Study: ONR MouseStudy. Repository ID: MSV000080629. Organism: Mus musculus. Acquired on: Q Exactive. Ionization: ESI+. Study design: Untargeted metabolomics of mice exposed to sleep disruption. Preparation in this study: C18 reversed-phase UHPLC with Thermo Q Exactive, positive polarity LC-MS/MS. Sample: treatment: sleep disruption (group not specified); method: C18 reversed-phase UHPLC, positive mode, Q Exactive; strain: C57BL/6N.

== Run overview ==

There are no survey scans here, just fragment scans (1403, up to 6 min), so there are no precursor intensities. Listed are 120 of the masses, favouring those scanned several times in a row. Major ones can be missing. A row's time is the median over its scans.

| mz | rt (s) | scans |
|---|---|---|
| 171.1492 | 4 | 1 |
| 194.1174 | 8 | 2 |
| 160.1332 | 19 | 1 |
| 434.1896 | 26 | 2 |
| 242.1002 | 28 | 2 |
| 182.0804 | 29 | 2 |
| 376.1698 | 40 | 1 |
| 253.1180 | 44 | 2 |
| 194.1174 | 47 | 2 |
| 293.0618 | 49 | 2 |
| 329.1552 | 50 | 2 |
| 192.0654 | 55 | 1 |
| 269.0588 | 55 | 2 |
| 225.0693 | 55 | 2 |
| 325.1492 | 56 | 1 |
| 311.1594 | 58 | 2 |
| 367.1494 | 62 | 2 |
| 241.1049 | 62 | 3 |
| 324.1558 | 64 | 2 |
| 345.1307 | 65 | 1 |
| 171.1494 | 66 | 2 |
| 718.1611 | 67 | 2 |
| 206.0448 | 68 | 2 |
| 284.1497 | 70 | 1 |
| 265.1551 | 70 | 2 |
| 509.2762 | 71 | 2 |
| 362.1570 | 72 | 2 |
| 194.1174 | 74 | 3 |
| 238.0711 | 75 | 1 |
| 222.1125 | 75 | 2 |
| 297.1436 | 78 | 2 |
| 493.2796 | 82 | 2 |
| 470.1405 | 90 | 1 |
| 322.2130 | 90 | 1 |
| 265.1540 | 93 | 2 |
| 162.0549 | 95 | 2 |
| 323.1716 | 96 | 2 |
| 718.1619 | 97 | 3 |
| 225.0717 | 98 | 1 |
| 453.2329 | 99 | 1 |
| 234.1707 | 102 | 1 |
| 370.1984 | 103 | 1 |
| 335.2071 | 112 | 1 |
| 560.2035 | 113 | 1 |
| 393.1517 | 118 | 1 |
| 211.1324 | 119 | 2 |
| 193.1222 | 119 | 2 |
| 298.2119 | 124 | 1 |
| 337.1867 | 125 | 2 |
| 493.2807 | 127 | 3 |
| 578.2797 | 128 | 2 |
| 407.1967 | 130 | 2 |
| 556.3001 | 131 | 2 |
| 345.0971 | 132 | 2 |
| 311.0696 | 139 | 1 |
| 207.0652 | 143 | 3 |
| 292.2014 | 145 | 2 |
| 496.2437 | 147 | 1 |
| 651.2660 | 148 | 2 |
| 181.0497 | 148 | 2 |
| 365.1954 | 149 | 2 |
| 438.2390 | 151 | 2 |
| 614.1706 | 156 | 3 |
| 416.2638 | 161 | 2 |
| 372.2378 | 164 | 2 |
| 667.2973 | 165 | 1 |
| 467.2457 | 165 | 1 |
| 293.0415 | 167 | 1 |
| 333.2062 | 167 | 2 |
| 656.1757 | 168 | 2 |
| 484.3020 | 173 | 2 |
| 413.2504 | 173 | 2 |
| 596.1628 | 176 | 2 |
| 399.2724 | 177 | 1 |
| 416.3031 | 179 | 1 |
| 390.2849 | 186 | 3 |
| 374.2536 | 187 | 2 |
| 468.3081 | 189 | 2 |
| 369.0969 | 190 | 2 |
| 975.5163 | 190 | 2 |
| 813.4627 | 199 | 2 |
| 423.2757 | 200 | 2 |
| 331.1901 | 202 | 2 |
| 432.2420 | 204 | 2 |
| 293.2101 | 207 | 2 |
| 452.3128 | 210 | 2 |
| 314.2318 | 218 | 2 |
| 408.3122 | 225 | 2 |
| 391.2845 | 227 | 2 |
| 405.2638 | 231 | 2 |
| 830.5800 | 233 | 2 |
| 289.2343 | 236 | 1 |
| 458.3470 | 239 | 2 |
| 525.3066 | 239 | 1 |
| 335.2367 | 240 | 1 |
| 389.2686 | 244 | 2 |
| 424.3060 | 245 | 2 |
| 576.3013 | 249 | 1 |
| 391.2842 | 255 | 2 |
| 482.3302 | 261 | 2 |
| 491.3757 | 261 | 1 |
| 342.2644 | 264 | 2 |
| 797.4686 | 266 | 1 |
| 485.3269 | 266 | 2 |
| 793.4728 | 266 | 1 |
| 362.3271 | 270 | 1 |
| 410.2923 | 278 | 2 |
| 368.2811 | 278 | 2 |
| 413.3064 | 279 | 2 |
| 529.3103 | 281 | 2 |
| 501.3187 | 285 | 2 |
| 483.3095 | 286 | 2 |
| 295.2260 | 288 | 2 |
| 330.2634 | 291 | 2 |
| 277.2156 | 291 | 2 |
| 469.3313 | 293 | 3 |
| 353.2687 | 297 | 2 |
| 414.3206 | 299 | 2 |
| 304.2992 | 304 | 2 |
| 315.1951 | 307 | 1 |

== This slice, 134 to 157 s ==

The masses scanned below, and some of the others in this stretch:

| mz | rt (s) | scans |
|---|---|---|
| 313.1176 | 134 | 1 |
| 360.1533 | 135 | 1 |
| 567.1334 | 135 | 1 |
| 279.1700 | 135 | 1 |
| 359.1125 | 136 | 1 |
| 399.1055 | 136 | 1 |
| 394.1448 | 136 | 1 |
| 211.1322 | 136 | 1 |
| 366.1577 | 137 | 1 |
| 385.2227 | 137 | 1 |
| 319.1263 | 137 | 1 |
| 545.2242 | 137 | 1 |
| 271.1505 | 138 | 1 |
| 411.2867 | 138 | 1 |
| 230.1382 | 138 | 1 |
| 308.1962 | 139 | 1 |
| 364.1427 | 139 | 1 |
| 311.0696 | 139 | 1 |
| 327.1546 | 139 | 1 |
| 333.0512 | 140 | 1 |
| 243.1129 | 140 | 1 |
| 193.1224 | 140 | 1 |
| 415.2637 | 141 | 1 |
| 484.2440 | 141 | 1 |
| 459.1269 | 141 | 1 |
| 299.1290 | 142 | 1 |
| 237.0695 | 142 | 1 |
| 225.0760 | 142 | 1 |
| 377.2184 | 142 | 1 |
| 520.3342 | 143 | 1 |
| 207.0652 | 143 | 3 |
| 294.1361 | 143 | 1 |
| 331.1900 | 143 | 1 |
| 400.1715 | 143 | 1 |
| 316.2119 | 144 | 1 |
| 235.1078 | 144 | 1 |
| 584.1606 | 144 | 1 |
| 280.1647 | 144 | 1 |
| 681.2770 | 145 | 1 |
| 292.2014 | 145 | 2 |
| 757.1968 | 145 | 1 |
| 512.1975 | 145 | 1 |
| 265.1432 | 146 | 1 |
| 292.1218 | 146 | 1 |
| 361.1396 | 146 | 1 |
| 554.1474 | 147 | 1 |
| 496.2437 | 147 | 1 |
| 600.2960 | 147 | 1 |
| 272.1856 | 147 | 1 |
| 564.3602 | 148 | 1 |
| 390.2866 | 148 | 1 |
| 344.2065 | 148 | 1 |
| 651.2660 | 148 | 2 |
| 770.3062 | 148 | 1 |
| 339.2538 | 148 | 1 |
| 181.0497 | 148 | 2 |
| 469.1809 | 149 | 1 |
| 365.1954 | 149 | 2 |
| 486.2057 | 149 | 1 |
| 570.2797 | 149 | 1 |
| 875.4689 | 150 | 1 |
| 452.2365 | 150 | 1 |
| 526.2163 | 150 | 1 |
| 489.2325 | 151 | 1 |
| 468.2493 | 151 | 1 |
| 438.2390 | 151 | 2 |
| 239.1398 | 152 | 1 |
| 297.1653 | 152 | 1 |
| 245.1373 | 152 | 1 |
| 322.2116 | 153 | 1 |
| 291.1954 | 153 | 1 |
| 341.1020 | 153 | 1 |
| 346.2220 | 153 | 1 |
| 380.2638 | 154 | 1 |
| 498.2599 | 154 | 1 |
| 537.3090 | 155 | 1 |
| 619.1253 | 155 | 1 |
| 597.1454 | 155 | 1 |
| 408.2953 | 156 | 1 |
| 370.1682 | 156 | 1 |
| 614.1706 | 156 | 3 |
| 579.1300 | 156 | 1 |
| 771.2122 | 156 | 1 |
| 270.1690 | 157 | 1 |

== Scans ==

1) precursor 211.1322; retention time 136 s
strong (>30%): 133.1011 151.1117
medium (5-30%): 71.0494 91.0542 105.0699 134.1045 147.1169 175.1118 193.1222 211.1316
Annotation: Jasmonic acid, C12H18O3, [M+H]+, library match (level 2). SMILES CCC=CCC1C(=O)CCC1CC(=O)O. (Fatty Acyls).
Peak assignments:
  211.1316 C12H19O3+ precursor
  193.1222 C12H17O2+ (loss of H2O)
  175.1118 C12H15O+ (loss of 2 H2O)
  151.1117 C10H15O+ from *C1CCC(=O)C1CC=CCC
  147.1169 C11H15+ (loss of CH2O2 + H2O)
  133.1011 C10H13+ (loss of C2H6O3)
  105.0699 C8H9+ (loss of C4H10O3)
  91.0542 C7H7+ (loss of C5H12O3)
  71.0494 C4H7O+ (loss of C8H12O2)

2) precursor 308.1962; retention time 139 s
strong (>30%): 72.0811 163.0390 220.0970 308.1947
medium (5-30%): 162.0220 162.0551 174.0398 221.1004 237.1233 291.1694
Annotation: Ion formula C16H26N3O3+; adduct and structure open.
Peak assignments:
  308.1947 C16H26N3O3+ precursor
  291.1694 C16H23N2O3+ (loss of NH3)
  237.1233 C12H17N2O3+ (loss of C4H9N)
  220.0970 C12H14NO3+ (loss of C4H12N2)
  163.0390 C9H7O3+ (loss of C7H19N3)
  162.0551 C9H8NO2+ (loss of C7H18N2O)
  72.0811 C4H10N+

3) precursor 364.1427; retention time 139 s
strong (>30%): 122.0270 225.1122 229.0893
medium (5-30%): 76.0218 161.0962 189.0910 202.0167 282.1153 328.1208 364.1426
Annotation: Ion C15H26NO7S+, likely [M+H]+ of C15H25NO7S; structure open. Class: Carboxylic acids and derivatives.
Peak assignments:
  364.1426 C15H26NO7S+ precursor
  328.1208 C15H22NO5S+ (loss of 2 H2O)
  282.1153 C14H20NO3S+
  229.0893 C11H17O3S+ (loss of C4H9NO4)
  225.1122 C12H17O4+ (loss of C3H9NO3S)
  202.0167 C7H8NO4S+ (loss of C8H18O3)
  189.0910 C12H13O2+
  161.0962 C11H13O+
  122.0270 C3H8NO2S+
  76.0218 C2H6NS+

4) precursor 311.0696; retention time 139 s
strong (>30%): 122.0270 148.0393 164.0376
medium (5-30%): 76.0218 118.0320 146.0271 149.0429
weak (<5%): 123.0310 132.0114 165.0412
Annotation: Ion C13H15N2O5S+, likely [M+H]+ of C13H14N2O5S; structure open. Class: Carboxylic acids and derivatives.
Peak assignments:
  164.0376 C5H10NO3S+ (loss of C8H5NO2)
  148.0393 C8H6NO2+ (loss of C5H9NO3S)
  146.0271 C5H8NO2S+ (loss of C8H7NO3)
  132.0114 C4H6NO2S+ (loss of C9H9NO3)
  122.0270 C3H8NO2S+ (loss of C10H7NO3)
  118.0320 C4H8NOS+ (loss of C9H7NO4)
  76.0218 C2H6NS+

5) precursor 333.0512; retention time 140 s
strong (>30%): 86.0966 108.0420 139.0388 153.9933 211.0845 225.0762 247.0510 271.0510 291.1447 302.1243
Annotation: Appears at about the same time as scan 4, and the two masses fit one molecule, C13H14N2O5S, as [M+H]+ there and [M+Na]+ here. The ion is then C13H14N2NaO5S+.
Peak assignments:
  271.0510 C12H12N2NaO2S+ (loss of CH2O3)
  247.0510 C10H12N2NaO2S+ (loss of C3H2O3)
  225.0762 C11H13O5+ (loss of C2HN2NaS)
  211.0845 C11H12N2NaO+ (loss of C2H2O4S)
  153.9933 C4H5NNaO2S+ (loss of C9H9NO3)
  139.0388 C7H7O3+ (loss of C6H7N2NaO2S)
  108.0420 C4H7NNaO+

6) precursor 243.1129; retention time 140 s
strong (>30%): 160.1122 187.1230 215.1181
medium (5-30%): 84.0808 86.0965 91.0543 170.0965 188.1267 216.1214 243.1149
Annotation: Ion formula C14H15N2O2+; adduct and structure open.
Peak assignments:
  243.1149 C14H15N2O2+ precursor
  215.1181 C13H15N2O+ (loss of CO)
  187.1230 C12H15N2+ (loss of C2O2)
  170.0965 C12H12N+ (loss of C2H3NO2)
  160.1122 C11H14N+ (loss of C3HNO2)
  91.0543 C7H7+ (loss of C7H8N2O2)
  84.0808 C5H10N+ (loss of C9H5NO2)
Structure candidates, most likely first:
  cyclo(6,7-en-Pro-Phe), O=C1NC(Cc2ccccc2)C(=O)N2CCC=C12 as [M+H]+ (0.14)
  Penicillatide B, O=C1NC(O)(Cc2ccccc2)C(=O)N2CCCC12 as [M+H-H2O]+ (0.03)
  something else (0.83)

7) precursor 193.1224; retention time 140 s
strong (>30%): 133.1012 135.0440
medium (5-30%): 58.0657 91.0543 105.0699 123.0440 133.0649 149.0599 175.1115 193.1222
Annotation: Elutes with scan 1, and the two masses fit one molecule, C12H18O3, as [M+H]+ there and [M+H-H2O]+ here. So this ion is probably C12H17O2+.
Peak assignments:
  193.1222 C12H17O2+ precursor
  175.1115 C12H15O+ (loss of H2O)
  149.0599 C9H9O2+ (loss of C3H8)
  135.0440 C8H7O2+ (loss of C4H10)
  133.1012 C10H13+ (loss of C2H4O2)
  133.0649 C9H9O+ (loss of C3H8O)
  123.0440 C7H7O2+ (loss of C5H10)
  105.0699 C8H9+ (loss of C4H8O2)
  91.0543 C7H7+ (loss of C5H10O2)

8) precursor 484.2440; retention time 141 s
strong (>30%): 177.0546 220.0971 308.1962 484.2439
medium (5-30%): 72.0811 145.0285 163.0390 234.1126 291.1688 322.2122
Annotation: Formula C26H33N3O6, ion [M+H]+. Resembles Caffeoyl,feruloyl-spermidine (COc1cc(C=CC(=O)NCCCCNCCCNC(=O)C=Cc2ccc(O)c(O)c2)ccc1O) but not peak for peak; possibly an isomer. Class: Phenylpropanoids and polyketides > Cinnamic acids and derivatives.
Peak assignments:
  484.2439 C26H34N3O6+ precursor
  322.2122 C17H28N3O3+ (loss of C9H6O3)
  308.1962 C16H26N3O3+ (loss of C10H8O3)
  291.1688 C16H23N2O3+ (loss of C10H11NO3)
  220.0971 C12H14NO3+
  177.0546 C10H9O3+
  163.0390 C9H7O3+

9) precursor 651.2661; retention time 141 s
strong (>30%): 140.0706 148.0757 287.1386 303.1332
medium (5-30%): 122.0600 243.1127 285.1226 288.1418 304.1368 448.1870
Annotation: Ion C33H39N4O10+, likely [M+H]+ of C33H38N4O10; structure open.
Peak assignments:
  448.1870 C25H26N3O5+
  303.1332 C16H19N2O4+
  287.1386 C16H19N2O3+
  285.1226 C16H17N2O3+
  243.1127 C14H15N2O2+
  148.0757 C9H10NO+
  140.0706 C7H10NO2+
  122.0600 C7H8NO+

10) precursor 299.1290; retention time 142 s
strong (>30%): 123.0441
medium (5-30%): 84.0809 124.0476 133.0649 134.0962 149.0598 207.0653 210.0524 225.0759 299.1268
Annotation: Likely calcium adduct ion: CaC11H28O4Cl+.

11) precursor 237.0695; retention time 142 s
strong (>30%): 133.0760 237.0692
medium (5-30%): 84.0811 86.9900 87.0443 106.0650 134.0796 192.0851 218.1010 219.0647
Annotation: Ion C11H13N2O2S+, likely [M+H]+ of C11H12N2O2S; structure open. Class: Carboxylic acids and derivatives.
Peak assignments:
  237.0692 C11H13N2O2S+ precursor
  133.0760 C8H9N2+ (loss of C3H4O2S)
  106.0650 C7H8N+ (loss of C4H5NO2S)
  87.0443 C4H7O2+ (loss of C7H6N2S)
  86.9900 C3H3OS+ (loss of C8H10N2O)
  84.0811 C5H10N+ (loss of C6H3NO2S)
Structure candidates for C11H12N2O2S [M+H]+, most likely first:
  CNc1ccccc1C1=NC(C(=O)O)CS1 (in silico) (0.14)
  something else (0.86)

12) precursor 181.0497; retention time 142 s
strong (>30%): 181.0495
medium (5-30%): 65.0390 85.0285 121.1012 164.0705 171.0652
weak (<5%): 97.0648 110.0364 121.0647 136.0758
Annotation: [M+H-H2O]+ of C9H10O5; best candidate, uncertain: Syringic acid, COc1cc(C(=O)O)cc(OC)c1O.
Peak assignments:
  181.0495 C9H9O4+ precursor
  110.0364 C6H6O2+•
  97.0648 C6H9O+ (loss of C3O3)
  85.0285 C4H5O2+ (loss of C5H4O2)
  65.0390 C5H5+ (loss of C4H4O4)
Structure candidates for C9H10O5 [M+H-H2O]+, most likely first:
  Syringic acid, COc1cc(C(=O)O)cc(OC)c1O (0.55)
  3-Hydroxy-4,5-dimethoxybenzoic acid, COc1cc(C(=O)O)cc(O)c1OC (0.05)
  something else (0.40)

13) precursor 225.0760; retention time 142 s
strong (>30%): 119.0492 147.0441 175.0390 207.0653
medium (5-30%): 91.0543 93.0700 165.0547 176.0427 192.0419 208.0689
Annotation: Neutral formula C11H12O5 ([M+H]+); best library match Sinapic acid, SMILES COc1cc(C=CC(=O)O)cc(OC)c1O. (Phenylpropanoids and polyketides / Cinnamic acids and derivatives).
Peak assignments:
  207.0653 C11H11O4+ (loss of H2O)
  192.0419 C10H8O4+•
  175.0390 C10H7O3+
  165.0547 C9H9O3+ (loss of C2H4O2)
  147.0441 C9H7O2+ coumaroyl acylium
  119.0492 C8H7O+ (loss of C3H6O4)
  93.0700 C7H9+ (loss of C4H4O5)
  91.0543 C7H7+ benzyl/tropylium

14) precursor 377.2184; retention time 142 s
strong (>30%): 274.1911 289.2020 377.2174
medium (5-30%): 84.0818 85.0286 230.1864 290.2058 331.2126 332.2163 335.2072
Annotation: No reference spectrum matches. Ranked ion formulas (unconfirmed): C19H29N4O4+ 0.47. Precursor loses C2H2O to 335.2072, CH2O2 to 331.2126. Fragments with one fitting formula: 85.0286 C4H5O2+.

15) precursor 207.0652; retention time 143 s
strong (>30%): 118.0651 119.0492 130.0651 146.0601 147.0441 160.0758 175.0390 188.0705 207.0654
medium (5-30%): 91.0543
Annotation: Comes out with scan 13, and the two masses fit one molecule, C11H12O5, as [M+H]+ there and [M+H-H2O]+ here. [M+H-H2O]+ of C11H12O5; probably Sinapic acid, COc1cc(C=CC(=O)O)cc(OC)c1O or a near isomer.
Peak assignments:
  207.0654 C11H11O4+ precursor
  175.0390 C10H7O3+ (loss of CH4O)
  147.0441 C9H7O2+ (loss of C2H4O2)
  119.0492 C8H7O+ (loss of C3H4O3)
  91.0543 C7H7+ (loss of C4H4O4)
Structure candidates for C11H12O5 [M+H-H2O]+, most likely first:
  Sinapic acid, COc1cc(C=CC(=O)O)cc(OC)c1O (0.23)
  something else (0.77)

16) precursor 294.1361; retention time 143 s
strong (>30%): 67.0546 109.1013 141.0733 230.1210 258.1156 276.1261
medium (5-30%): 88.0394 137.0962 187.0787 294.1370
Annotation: Ion C12H24NO5S+, likely [M+H]+ of C12H23NO5S; structure open. Class: Carboxylic acids and derivatives.
Peak assignments:
  294.1370 C12H24NO5S+ precursor
  276.1261 C12H22NO4S+ (loss of H2O)
  258.1156 C12H20NO3S+ (loss of 2 H2O)
  230.1210 C11H20NO2S+ (loss of CH2O2 + H2O)
  187.0787 C9H15O2S+ (loss of C3H9NO3)
  141.0733 C8H13S+ (loss of C4H11NO5)
  137.0962 C9H13O+
  109.1013 C8H13+ (loss of C4H11NO5S)
  88.0394 C3H6NO2+
  67.0546 C5H7+

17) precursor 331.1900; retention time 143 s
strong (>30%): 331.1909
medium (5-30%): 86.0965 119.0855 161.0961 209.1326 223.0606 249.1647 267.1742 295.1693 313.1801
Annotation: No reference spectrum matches. No confident formula. Precursor loses H2O to 313.1801, 2 H2O to 295.1693, CH2O2 + H2O to 267.1742. Fragments with one fitting formula: 119.0855 C9H11+, 86.0965 C5H12N+. Commonly read as 86.0965 (leucine or isoleucine immonium), though other structures fit.

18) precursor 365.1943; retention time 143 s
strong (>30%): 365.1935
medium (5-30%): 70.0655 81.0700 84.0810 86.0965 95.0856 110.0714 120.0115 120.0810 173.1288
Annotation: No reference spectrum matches. No confident formula. Fragments with one fitting formula: 120.0810 C8H10N+, 95.0856 C7H11+, 86.0965 C5H12N+, 84.0810 C5H10N+, 81.0700 C6H9+, 70.0655 C4H8N+. Commonly read as 120.0810 (phenylalanine immonium), 86.0965 (leucine or isoleucine immonium), 84.0810 (lysine or pipecolate immonium), though other structures fit.

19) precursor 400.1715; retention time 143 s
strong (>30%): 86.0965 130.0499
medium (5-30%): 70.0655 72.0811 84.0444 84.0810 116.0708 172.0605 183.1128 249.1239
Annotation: Ion formula probably C17H26N3O8+. Class: Carboxylic acids and derivatives.
Peak assignments:
  249.1239 C13H17N2O3+ (loss of C4H9NO5)
  183.1128 C9H15N2O2+
  172.0605 C7H10NO4+
  130.0499 C5H8NO3+
  116.0708 C5H10NO2+
  86.0965 C5H12N+
  84.0810 C5H10N+
  84.0444 C4H6NO+
  72.0811 C4H10N+
  70.0655 C4H8N+

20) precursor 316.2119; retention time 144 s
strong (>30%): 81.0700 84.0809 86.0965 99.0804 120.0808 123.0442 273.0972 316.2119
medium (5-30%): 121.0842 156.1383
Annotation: Ion C16H30NO5+, likely [M+H]+ of C16H29NO5; structure open.
Peak assignments:
  316.2119 C16H30NO5+ precursor
  156.1383 C9H18NO+ (loss of C7H12O4)
  123.0442 C7H7O2+
  120.0808 C8H10N+
  99.0804 C6H11O+
  86.0965 C5H12N+
  84.0809 C5H10N+
  81.0700 C6H9+
Structure candidates for C16H26O5 [M+NH4]+, most likely first:
  Artemether, COC1OC2OC3(C)CCC4C(C)CCC(C1C)C24OO3 (0.11)
  something else (0.89)

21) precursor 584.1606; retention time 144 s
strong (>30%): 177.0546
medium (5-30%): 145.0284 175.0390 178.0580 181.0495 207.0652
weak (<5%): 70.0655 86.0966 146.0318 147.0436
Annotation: Ion formula probably C25H30NO15+.
Peak assignments:
  207.0652 C11H11O4+
  181.0495 C9H9O4+
  177.0546 C10H9O3+
  175.0390 C10H7O3+
  145.0284 C9H5O2+
Structure candidates for C25H26O15 [M+NH4]+, most likely first:
  COc1cc(C=CC(=O)OC(C(=O)O)C(O)C(O)C(OC(=O)c2cc(OC)c(O)c(OC)c2)C(=O)O)ccc1O (in silico) (0.09)
  COc1cc(C=CC(=O)OC(C(O)C(=O)O)C(O)C(OC(=O)c2cc(OC)c(O)c(OC)c2)C(=O)O)ccc1O (in silico) (0.04)
  something else (0.87)

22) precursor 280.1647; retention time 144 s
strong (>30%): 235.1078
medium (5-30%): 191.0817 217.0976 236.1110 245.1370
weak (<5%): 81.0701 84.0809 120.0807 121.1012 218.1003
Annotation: Ion formula probably C14H22N3O3+.
Peak assignments:
  235.1078 C12H15N2O3+ (loss of C2H7N)
  217.0976 C12H13N2O2+
  191.0817 C10H11N2O2+ (loss of C4H11NO)

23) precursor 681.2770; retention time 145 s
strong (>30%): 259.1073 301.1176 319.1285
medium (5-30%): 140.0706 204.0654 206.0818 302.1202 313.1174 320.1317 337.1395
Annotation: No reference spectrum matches. No confident formula.

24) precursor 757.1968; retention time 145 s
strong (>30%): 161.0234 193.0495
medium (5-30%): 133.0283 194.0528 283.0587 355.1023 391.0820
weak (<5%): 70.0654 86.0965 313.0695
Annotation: Ion formula C36H37O18+; adduct and structure open. Class: Flavonoids.
Peak assignments:
  391.0820 C22H15O7+
  355.1023 C16H19O9+
  313.0695 C17H13O6+
  283.0587 C16H11O5+
  193.0495 C10H9O4+
  161.0234 C9H5O3+
  133.0283 C8H5O2+

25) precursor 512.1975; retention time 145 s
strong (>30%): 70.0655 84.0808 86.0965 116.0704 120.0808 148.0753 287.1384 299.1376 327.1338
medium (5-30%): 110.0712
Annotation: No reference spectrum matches. No confident formula. Fragments with one fitting formula: 120.0808 C8H10N+, 116.0704 C5H10NO2+, 86.0965 C5H12N+, 84.0808 C5H10N+, 70.0655 C4H8N+. Commonly read as 120.0808 (phenylalanine immonium), 84.0808 (lysine or pipecolate immonium), 70.0655 (proline immonium), though other structures fit.

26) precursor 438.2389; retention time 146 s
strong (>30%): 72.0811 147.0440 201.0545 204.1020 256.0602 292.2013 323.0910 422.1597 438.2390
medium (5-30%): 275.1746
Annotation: [M+H]+ of C25H31N3O4; probably Dicoumaroyl Spermidine, O=C(C=Cc1ccc(O)cc1)NCCCCNCCCNC(=O)C=Cc1ccc(O)cc1 or a near isomer.
Peak assignments:
  438.2390 C25H32N3O4+ precursor
  292.2013 C16H26N3O2+ (loss of C9H6O2)
  275.1746 C16H23N2O2+ (loss of C9H9NO2)
  256.0602 C14H10NO4+ (loss of C11H22N2)
  204.1020 C12H14NO2+
  201.0545 C12H9O3+
  147.0440 C9H7O2+
  72.0811 C4H10N+
Structure candidates for C25H31N3O4 [M+H]+, most likely first:
  Dicoumaroyl Spermidine, O=C(C=Cc1ccc(O)cc1)NCCCCNCCCNC(=O)C=Cc1ccc(O)cc1 (0.41)
  O=C1CC(c2ccc(O)cc2)NCCCN(C(=O)C=Cc2ccc(O)cc2)CCCCN1 (0.10)
  something else (0.49)

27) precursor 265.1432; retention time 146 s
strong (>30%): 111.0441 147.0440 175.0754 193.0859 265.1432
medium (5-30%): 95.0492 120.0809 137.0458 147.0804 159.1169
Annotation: Precursor ion composition C15H21O4+; no structure assigned.
Peak assignments:
  265.1432 C15H21O4+ precursor
  193.0859 C11H13O3+ (loss of C4H8O)
  175.0754 C11H11O2+ (loss of C4H10O2)
  159.1169 C12H15+ (loss of C3H6O4)
  147.0804 C10H11O+ (loss of C5H10O3)
  147.0440 C9H7O2+ (loss of C6H14O2)
  111.0441 C6H7O2+ (loss of C9H14O2)
  95.0492 C6H7O+ (loss of C9H14O3)

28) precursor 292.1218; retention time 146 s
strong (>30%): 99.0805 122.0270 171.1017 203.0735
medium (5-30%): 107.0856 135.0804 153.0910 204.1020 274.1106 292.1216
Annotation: Ion C12H22NO5S+, likely [M+H]+ of C12H21NO5S; structure open. Class: Carboxylic acids and derivatives.
Peak assignments:
  292.1216 C12H22NO5S+ precursor
  274.1106 C12H20NO4S+ (loss of H2O)
  204.1020 C12H14NO2+
  203.0735 C9H15O3S+ (loss of C3H7NO2)
  171.1017 C9H15O3+ (loss of C3H7NO2S)
  153.0910 C9H13O2+ (loss of C3H9NO3S)
  135.0804 C9H11O+
  122.0270 C3H8NO2S+ (loss of C9H14O3)
  107.0856 C8H11+ (loss of C4H11NO5S)
  99.0805 C6H11O+ (loss of C6H11NO4S)

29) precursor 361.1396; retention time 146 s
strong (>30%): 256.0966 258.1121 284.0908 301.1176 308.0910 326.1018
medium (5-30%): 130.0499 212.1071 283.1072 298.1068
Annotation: Ion formula probably C18H21N2O6+. The call may need more than this one scan.
Peak assignments:
  326.1018 C18H16NO5+ (loss of H2O + NH3)
  308.0910 C18H14NO4+ (loss of 2 H2O + NH3)
  301.1176 C16H17N2O4+ (loss of C2H4O2)
  298.1068 C17H16NO4+ (loss of CH5NO2)
  284.0908 C16H14NO4+ (loss of C2H7NO2)
  283.1072 C16H15N2O3+ (loss of C2H6O3)
  258.1121 C15H16NO3+ (loss of C3H5NO3)
  256.0966 C15H14NO3+ (loss of C3H7NO3)
  212.1071 C14H14NO+ (loss of C4H7NO5)
  130.0499 C5H8NO3+

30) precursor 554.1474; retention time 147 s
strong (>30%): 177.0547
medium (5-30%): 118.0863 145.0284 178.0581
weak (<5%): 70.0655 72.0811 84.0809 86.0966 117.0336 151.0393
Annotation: Ion formula probably C24H28NO14+.
Peak assignments:
  177.0547 C10H9O3+
  151.0393 C8H7O3+
  145.0284 C9H5O2+

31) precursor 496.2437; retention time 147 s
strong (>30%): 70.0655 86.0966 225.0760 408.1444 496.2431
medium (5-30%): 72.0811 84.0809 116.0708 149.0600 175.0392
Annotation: Ion formula probably C27H34N3O6+.
Peak assignments:
  496.2431 C27H34N3O6+ precursor
  408.1444 C23H22NO6+ (loss of C4H12N2)
  225.0760 C11H13O5+
  175.0392 C10H7O3+
  149.0600 C9H9O2+
  116.0708 C5H10NO2+
  86.0966 C5H12N+
  84.0809 C5H10N+
  72.0811 C4H10N+
  70.0655 C4H8N+
Structure candidates for C27H33N3O6 [M+H]+, most likely first:
  COc1c2ccc(c1OC)Oc1cc(ccc1O)C=CC(=O)NCCCNCCCCNC(=O)C=C2 (0.09)
  COc1cc2cc(OC)c1C=CC(=O)NCCCCNCCCNC(=O)C=Cc1ccc(O)c(c1)O2 (0.05)
  COc1cc2ccc1Oc1cc(cc(OC)c1O)C=CC(=O)NCCCCNCCCNC(=O)C=C2 (in silico) (0.04)
  something else (0.82)

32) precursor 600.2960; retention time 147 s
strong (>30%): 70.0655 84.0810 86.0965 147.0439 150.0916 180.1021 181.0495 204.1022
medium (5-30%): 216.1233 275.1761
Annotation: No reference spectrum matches. Ranked ion formulas (unconfirmed): C36H42NO7+ 0.26. Fragments with one fitting formula: 150.0916 C9H12NO+, 86.0965 C5H12N+, 84.0810 C5H10N+, 70.0655 C4H8N+. Commonly read as 86.0965 (leucine or isoleucine immonium), 84.0810 (lysine or pipecolate immonium), 70.0655 (proline immonium), though other structures fit.

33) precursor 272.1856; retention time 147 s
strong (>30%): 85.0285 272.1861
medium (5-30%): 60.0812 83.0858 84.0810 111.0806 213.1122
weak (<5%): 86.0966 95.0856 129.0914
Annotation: Lipid: CAR 7:1 (C14H25NO4, [M+H]+).
Peak assignments:
  272.1861 C14H26NO4+ precursor
  213.1122 C11H17O4+ (loss of C3H9N)
  111.0806 C7H11O+ (loss of C7H15NO3)
  86.0966 C5H12N+ (loss of C9H14O4)
  85.0285 C4H5O2+ (loss of C10H21NO2)
  84.0810 C5H10N+ (loss of C9H16O4)
  83.0858 C6H11+ (loss of C8H15NO4)
  60.0812 C3H10N+

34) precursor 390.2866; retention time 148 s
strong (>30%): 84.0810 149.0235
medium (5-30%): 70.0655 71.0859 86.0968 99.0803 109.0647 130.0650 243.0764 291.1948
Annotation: Ion formula probably C20H40NO6+. This scan alone may not settle the call.
Peak assignments:
  291.1948 C18H27O3+
  149.0235 C8H5O3+
  109.0647 C7H9O+
  99.0803 C6H11O+
  71.0859 C5H11+

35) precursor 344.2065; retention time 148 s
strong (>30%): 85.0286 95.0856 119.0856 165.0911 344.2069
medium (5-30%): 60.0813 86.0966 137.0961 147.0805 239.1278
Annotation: [M+H]+ of CAR 10:2;O2, C17H29NO6 (rule-based lipid annotation). Only the carbons, unsaturation and extra oxygens of the chain are known.
Peak assignments:
  344.2069 C17H30NO6+ precursor
  239.1278 C13H19O4+ (loss of C4H11NO2)
  165.0911 C10H13O2+ (loss of C7H17NO4)
  147.0805 C10H11O+
  137.0961 C9H13O+
  119.0856 C9H11+
  95.0856 C7H11+
  86.0966 C5H12N+
  85.0286 C4H5O2+
  60.0813 C3H10N+

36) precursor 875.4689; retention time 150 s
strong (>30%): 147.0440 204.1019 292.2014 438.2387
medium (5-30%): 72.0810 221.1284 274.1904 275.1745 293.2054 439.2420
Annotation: Elutes with scan 26, and together they fit one molecule, C25H31N3O4, as [M+H]+ there and [2M+H]+ here. The ion is then C50H63N6O8+.
Peak assignments:
  438.2387 C25H32N3O4+
  292.2014 C16H26N3O2+
  275.1745 C16H23N2O2+
  274.1904 C16H24N3O+
  221.1284 C12H17N2O2+
  204.1019 C12H14NO2+
  147.0440 C9H7O2+
  72.0810 C4H10N+

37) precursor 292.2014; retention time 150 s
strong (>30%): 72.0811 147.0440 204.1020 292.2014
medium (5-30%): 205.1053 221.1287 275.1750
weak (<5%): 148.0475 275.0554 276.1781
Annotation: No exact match. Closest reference: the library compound, NCCCCNCCCNC(=O)C=Cc1ccccc1 ([M+H]+ 276.2070), shifted by +15.9949 (+O). 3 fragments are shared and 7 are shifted. Likely C16H25N3O2, observed as [M+H]+. Reads as an extra oxygen (hydroxylated or oxidized form).
Peak assignments:
  292.2014 C16H26N3O2+ precursor
  275.1750 C16H23N2O2+ (loss of NH3)
  221.1287 C12H17N2O2+ (loss of C4H9N)
  204.1020 C12H14NO2+ (loss of C4H12N2)
  147.0440 C9H7O2+ (loss of C7H19N3)
  72.0811 C4H10N+

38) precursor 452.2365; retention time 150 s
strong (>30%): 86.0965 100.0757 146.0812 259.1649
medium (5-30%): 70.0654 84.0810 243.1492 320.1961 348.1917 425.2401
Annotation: Ion C22H34N3O7+, likely [M+H]+ of C22H33N3O7; structure open. Class: Carboxylic acids and derivatives.
Peak assignments:
  348.1917 C18H26N3O4+ (loss of C4H8O3)
  320.1961 C17H26N3O3+ (loss of C5H8O4)
  259.1649 C12H23N2O4+ (loss of C10H11NO3)
  243.1492 C15H19N2O+
  146.0812 C6H12NO3+
  100.0757 C5H10NO+
  86.0965 C5H12N+
  84.0810 C5H10N+
  70.0654 C4H8N+

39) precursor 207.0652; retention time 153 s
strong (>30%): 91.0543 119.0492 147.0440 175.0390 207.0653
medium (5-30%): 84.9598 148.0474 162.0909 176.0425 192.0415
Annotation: Comes out with scan 13, and together they fit one molecule, C11H12O5, as [M+H]+ there and [M+H-H2O]+ here. The ion is then C11H11O4+.
Peak assignments:
  207.0653 C11H11O4+ precursor
  192.0415 C10H8O4+•
  175.0390 C10H7O3+ (loss of CH4O)
  147.0440 C9H7O2+ (loss of C2H4O2)
  119.0492 C8H7O+ (loss of C3H4O3)
  91.0543 C7H7+ (loss of C4H4O4)

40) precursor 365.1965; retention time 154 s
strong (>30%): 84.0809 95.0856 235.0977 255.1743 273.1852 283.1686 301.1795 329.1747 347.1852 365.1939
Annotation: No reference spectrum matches. Ranked ion formulas (unconfirmed): C21H25N4O2+ 0.66. If right, neutral C21H24N4O2, [M+H]+. Under C21H25N4O2+: fragment formulas: 347.1852 C21H23N4O+, 329.1747 C21H21N4+, 283.1686 C19H23O2+, 255.1743 C18H23O+, 235.0977 C14H11N4+, 95.0856 C7H11+, 84.0809 C5H10N+. Precursor loses H2O to 347.1852, 2 H2O to 329.1747.

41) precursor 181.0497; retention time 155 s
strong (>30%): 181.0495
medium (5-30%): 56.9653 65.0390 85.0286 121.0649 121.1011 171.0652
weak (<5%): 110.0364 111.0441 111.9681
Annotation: [M+H-H2O]+ of C9H10O5; best candidate, uncertain: Syringic acid, COc1cc(C(=O)O)cc(OC)c1O.
Peak assignments:
  181.0495 C9H9O4+ precursor
  111.0441 C6H7O2+ (loss of C3H2O2)
  110.0364 C6H6O2+•
  85.0286 C4H5O2+ (loss of C5H4O2)
  65.0390 C5H5+ (loss of C4H4O4)
Structure candidates for C9H10O5 [M+H-H2O]+, most likely first:
  Syringic acid, COc1cc(C(=O)O)cc(OC)c1O (0.55)
  3-Hydroxy-4,5-dimethoxybenzoic acid, COc1cc(C(=O)O)cc(O)c1OC (0.05)
  something else (0.40)

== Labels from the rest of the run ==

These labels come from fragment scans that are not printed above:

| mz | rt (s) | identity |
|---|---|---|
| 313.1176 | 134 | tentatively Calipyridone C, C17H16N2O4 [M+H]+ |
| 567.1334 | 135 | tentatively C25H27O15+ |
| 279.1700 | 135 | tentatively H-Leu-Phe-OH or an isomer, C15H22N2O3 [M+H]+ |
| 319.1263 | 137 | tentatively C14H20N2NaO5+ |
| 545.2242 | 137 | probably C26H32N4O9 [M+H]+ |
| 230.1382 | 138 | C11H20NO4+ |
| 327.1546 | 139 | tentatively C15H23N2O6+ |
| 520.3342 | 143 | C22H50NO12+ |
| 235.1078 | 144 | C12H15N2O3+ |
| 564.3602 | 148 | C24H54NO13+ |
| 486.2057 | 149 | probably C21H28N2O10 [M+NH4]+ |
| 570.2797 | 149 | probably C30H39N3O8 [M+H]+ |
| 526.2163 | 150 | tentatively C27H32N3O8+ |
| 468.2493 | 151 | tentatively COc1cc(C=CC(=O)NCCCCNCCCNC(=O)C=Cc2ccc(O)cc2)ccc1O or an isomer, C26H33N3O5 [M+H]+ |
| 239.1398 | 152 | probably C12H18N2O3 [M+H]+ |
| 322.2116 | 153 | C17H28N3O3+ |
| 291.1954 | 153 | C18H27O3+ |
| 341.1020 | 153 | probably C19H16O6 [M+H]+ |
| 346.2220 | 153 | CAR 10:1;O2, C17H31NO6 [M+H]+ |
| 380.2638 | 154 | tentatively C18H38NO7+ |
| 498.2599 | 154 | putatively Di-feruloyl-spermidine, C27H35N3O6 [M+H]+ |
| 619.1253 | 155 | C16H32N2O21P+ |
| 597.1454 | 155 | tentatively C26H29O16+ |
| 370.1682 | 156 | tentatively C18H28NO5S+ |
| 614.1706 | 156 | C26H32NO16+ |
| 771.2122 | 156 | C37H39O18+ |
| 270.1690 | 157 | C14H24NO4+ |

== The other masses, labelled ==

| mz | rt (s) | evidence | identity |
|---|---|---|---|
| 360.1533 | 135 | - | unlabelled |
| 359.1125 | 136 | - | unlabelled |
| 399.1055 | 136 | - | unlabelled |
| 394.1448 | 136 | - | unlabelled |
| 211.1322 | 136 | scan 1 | putatively Jasmonic acid, C12H18O3 [M+H]+ |
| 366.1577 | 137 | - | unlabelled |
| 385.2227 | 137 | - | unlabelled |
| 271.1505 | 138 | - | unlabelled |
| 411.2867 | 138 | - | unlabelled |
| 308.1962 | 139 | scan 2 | C16H26N3O3+ |
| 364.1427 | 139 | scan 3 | probably C15H25NO7S [M+H]+ |
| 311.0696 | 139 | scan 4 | probably C13H14N2O5S [M+H]+ |
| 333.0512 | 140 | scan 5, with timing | probably [M+Na]+ of the molecule that gives 311.0696 (C13H14N2O5S) |
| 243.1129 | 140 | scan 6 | C14H15N2O2+ |
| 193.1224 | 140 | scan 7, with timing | probably [M+H-H2O]+ of the molecule that gives 211.1322 (putatively Jasmonic acid) |
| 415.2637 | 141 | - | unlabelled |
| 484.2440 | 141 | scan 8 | tentatively Caffeoyl,feruloyl-spermidine or an isomer, C26H33N3O6 [M+H]+ |
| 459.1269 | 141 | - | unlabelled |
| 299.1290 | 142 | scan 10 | probably a calcium adduct ion |
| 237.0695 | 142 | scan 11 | probably C11H12N2O2S [M+H]+ |
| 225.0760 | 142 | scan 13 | putatively Sinapic acid, C11H12O5 [M+H]+ |
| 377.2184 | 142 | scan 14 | unlabelled |
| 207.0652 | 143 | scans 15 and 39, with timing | probably [M+H-H2O]+ of the molecule that gives 225.0760 (putatively Sinapic acid) |
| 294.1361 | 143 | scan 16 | probably C12H23NO5S [M+H]+ |
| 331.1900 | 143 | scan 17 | unlabelled |
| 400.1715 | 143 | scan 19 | tentatively C17H26N3O8+ |
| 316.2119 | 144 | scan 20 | probably C16H29NO5 [M+H]+ |
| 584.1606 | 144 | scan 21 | tentatively C25H30NO15+ |
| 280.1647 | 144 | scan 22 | tentatively C14H22N3O3+ |
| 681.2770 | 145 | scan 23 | unlabelled |
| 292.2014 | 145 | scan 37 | probably C16H25N3O2 [M+H]+ |
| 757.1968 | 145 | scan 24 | C36H37O18+ |
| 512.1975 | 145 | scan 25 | unlabelled |
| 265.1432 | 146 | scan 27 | C15H21O4+ |
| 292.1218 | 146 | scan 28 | probably C12H21NO5S [M+H]+ |
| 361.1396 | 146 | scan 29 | tentatively C18H21N2O6+ |
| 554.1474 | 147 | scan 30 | tentatively C24H28NO14+ |
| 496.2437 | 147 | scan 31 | tentatively C27H34N3O6+ |
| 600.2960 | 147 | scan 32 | unlabelled |
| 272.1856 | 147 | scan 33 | CAR 7:1, C14H25NO4 [M+H]+ |
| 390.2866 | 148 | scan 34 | tentatively C20H40NO6+ |
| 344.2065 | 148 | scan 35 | CAR 10:2;O2, C17H29NO6 [M+H]+ |
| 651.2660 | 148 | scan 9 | probably C33H38N4O10 [M+H]+ |
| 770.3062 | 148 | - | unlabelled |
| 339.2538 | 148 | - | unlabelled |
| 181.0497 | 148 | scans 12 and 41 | tentatively Syringic acid, C9H10O5 [M+H-H2O]+ |
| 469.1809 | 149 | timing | probably [M+H]+ of the molecule that gives 486.2057 (C21H28N2O10) |
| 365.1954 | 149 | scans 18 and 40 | unlabelled |
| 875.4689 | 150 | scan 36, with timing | probably [2M+H]+ of the molecule that gives 438.2390 (likely Dicoumaroyl Spermidine or an isomer) |
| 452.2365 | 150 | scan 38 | probably C22H33N3O7 [M+H]+ |
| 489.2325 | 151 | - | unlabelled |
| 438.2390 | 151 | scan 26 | likely Dicoumaroyl Spermidine or an isomer, C25H31N3O4 [M+H]+ |
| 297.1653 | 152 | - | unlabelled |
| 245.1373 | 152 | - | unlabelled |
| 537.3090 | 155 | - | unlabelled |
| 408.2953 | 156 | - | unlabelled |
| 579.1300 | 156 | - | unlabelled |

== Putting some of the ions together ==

- At 136 s, 2 masses probably come from one molecule, putatively Jasmonic acid (C12H18O3): 211.1322 [M+H]+ and 193.1224 [M+H-H2O]+.
- At 139 s, 2 masses probably come from one molecule, C13H14N2O5S: 311.0696 [M+H]+ and 333.0512 [M+Na]+.
- At 142 s, 2 masses probably come from one molecule, putatively Sinapic acid (C11H12O5): 225.0760 [M+H]+ and 207.0652 [M+H-H2O]+.
- At 149 s, 2 masses probably come from one molecule, C21H28N2O10: 486.2057 [M+NH4]+ and 469.1809 [M+H]+.
- At 151 s, 2 masses probably come from one molecule, likely Dicoumaroyl Spermidine or an isomer (C25H31N3O4): 438.2390 [M+H]+ and 875.4689 [2M+H]+.